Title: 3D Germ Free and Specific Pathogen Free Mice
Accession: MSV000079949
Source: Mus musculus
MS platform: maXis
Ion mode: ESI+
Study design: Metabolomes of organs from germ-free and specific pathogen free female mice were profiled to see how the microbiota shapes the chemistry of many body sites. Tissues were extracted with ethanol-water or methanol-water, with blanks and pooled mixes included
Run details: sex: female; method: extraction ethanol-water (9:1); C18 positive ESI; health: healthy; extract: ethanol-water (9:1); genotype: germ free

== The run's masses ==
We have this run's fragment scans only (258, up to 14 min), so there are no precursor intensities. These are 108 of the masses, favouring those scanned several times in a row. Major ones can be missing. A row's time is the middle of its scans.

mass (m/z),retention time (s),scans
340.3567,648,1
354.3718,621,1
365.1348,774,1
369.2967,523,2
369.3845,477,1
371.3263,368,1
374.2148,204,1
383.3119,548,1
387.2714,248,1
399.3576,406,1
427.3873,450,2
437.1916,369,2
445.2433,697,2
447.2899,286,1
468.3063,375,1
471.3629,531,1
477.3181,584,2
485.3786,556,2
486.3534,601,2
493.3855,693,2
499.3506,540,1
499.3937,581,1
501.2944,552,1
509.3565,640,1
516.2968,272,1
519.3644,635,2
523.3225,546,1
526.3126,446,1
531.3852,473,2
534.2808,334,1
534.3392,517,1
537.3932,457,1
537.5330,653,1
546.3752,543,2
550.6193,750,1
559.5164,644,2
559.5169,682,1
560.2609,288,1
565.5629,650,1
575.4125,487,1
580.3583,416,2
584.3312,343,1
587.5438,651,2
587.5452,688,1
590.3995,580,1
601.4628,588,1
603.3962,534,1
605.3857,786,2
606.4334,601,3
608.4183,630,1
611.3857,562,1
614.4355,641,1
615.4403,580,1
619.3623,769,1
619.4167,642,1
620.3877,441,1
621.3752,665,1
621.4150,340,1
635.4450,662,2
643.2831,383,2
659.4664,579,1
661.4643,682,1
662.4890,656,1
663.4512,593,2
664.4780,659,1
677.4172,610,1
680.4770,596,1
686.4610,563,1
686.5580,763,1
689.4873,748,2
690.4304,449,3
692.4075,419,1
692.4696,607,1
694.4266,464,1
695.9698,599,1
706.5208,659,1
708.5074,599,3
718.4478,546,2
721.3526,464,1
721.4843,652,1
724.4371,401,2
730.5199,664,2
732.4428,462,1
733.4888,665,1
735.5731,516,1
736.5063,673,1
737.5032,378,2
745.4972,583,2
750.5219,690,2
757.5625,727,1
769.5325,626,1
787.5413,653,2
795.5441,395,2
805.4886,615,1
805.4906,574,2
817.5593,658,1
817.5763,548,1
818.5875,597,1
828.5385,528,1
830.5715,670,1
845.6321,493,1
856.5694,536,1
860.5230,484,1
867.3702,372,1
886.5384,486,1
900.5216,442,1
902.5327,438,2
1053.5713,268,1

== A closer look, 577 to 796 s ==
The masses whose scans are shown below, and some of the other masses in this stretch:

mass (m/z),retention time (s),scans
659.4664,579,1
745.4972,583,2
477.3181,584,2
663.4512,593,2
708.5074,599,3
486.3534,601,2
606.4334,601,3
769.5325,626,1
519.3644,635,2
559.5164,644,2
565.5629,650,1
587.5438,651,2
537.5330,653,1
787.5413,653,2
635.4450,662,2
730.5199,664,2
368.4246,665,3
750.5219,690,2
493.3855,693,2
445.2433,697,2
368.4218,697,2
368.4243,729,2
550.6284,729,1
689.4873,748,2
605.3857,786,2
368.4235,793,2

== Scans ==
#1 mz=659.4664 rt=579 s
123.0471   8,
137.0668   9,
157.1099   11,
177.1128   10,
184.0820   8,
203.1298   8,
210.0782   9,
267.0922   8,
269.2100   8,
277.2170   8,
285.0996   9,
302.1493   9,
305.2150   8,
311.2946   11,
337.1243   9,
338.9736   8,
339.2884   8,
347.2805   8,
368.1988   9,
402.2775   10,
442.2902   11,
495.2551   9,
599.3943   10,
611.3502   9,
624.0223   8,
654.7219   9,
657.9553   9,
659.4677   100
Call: Best ion formula, uncertain: C34H68NaO10+. Another ion of the same compound would help confirm this.

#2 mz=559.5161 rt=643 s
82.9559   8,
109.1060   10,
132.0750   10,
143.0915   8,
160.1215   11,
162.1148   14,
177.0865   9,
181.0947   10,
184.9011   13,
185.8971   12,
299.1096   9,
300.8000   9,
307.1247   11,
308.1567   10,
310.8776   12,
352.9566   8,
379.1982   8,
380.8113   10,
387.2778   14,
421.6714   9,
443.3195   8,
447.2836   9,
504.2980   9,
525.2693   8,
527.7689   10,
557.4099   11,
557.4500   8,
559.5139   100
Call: Best ion formula, uncertain: C34H68N2NaO2+. Another ion of the same compound would help confirm this.

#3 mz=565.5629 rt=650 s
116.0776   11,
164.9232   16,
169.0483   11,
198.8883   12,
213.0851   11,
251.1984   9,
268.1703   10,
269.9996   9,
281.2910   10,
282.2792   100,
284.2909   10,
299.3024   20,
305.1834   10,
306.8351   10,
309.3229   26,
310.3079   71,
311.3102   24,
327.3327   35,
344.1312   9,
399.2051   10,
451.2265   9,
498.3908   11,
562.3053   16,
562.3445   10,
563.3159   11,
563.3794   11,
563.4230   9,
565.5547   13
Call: Composition C36H73N2O2+; not identified further. A better scan would help confirm this. Much of the strong signal is not assigned to this ion.

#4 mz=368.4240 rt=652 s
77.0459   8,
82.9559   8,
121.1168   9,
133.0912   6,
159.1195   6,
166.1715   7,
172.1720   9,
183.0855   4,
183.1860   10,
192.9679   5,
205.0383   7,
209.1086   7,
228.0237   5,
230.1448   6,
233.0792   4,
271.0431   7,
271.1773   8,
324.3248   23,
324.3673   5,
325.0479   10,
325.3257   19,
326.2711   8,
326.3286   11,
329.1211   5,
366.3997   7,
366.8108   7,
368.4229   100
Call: Best ion formula, uncertain: C25H54N+.

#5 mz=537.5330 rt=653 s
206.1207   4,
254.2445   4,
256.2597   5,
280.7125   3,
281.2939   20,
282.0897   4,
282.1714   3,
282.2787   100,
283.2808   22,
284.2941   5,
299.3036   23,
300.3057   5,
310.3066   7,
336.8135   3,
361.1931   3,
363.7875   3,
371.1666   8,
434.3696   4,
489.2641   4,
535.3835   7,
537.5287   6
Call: Ion C34H69N2O2+, likely [M+H]+ of C34H68N2O2; structure open. A better scan would help confirm this. Confidence 0.76.
Fragment ions: m/z 284.2941 C18H38NO+ | m/z 282.2787 C18H36NO+ | m/z 281.2939 C18H37N2+
Ranked candidates for C34H68N2O2 [M+H]+: N-[2-(hexadecanoylamino)ethyl]hexadecanamide, CCCCCCCCCCCCCCCC(=O)NCCNC(=O)CCCCCCCCCCCCCCC, p=31% | 2-hexyl-N-[2-(2-hexyldecanoylamino)ethyl]decanamide, CCCCCCCCC(CCCCCC)C(=O)NCCNC(=O)C(CCCCCC)CCCCCCCC, p=4% | something else, p=65%

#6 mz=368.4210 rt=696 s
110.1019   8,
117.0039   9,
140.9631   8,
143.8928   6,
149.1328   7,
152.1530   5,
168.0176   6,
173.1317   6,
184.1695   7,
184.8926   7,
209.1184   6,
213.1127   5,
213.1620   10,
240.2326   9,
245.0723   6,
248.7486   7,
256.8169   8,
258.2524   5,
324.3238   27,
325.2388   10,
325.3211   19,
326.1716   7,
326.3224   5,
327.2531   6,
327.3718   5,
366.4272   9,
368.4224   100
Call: Low-mass fragments fit 149.1328 C11H17+.

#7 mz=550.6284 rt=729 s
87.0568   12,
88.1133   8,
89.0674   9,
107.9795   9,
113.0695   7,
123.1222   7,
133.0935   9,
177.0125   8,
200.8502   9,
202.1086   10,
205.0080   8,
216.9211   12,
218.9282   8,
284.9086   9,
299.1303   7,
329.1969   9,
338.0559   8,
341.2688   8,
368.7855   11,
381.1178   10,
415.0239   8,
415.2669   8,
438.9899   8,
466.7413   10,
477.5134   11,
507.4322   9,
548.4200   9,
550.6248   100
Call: Best ion formula, uncertain: C38H80N+. A better scan would help confirm this.

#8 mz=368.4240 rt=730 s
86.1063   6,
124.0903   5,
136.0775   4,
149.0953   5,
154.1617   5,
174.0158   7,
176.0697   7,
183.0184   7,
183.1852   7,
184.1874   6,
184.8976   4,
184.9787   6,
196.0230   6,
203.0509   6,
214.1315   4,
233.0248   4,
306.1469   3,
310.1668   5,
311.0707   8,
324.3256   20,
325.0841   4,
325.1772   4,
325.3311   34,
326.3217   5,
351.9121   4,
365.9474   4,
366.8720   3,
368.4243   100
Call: Best ion formula, uncertain: C25H54N+. A better scan would help confirm this.

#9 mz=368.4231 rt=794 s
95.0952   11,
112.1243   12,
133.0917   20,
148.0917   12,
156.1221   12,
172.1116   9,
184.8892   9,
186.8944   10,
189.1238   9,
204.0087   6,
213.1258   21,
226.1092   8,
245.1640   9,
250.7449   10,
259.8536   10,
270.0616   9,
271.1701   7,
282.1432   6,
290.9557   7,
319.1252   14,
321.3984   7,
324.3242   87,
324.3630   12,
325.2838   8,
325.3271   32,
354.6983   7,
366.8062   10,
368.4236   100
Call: Best ion formula, uncertain: C25H54N+. A better scan would help confirm this. Much of the strong signal is not assigned to this ion.

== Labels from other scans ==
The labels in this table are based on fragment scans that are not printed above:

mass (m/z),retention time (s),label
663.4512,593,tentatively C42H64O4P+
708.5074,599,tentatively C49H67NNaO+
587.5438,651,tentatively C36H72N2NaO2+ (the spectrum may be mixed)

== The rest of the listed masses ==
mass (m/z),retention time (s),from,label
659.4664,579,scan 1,tentatively C34H68NaO10+
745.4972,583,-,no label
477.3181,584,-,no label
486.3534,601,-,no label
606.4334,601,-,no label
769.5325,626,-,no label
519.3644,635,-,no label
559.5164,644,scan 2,tentatively C34H68N2NaO2+
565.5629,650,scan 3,probably C36H73N2O2+ (the spectrum may be mixed)
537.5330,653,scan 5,probably C34H68N2O2 [M+H]+
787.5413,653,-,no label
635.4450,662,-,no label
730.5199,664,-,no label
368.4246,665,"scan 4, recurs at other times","tentatively C25H54N+ (perhaps background, or a peak's tail)"
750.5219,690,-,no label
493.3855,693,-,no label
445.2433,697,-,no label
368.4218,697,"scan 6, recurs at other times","no label (perhaps background, or a peak's tail)"
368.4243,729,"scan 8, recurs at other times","tentatively C25H54N+ (perhaps background, or a peak's tail)"
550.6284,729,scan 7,tentatively C38H80N+
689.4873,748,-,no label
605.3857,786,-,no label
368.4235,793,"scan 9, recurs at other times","tentatively C25H54N+ (the spectrum may be mixed) (perhaps background, or a peak's tail)"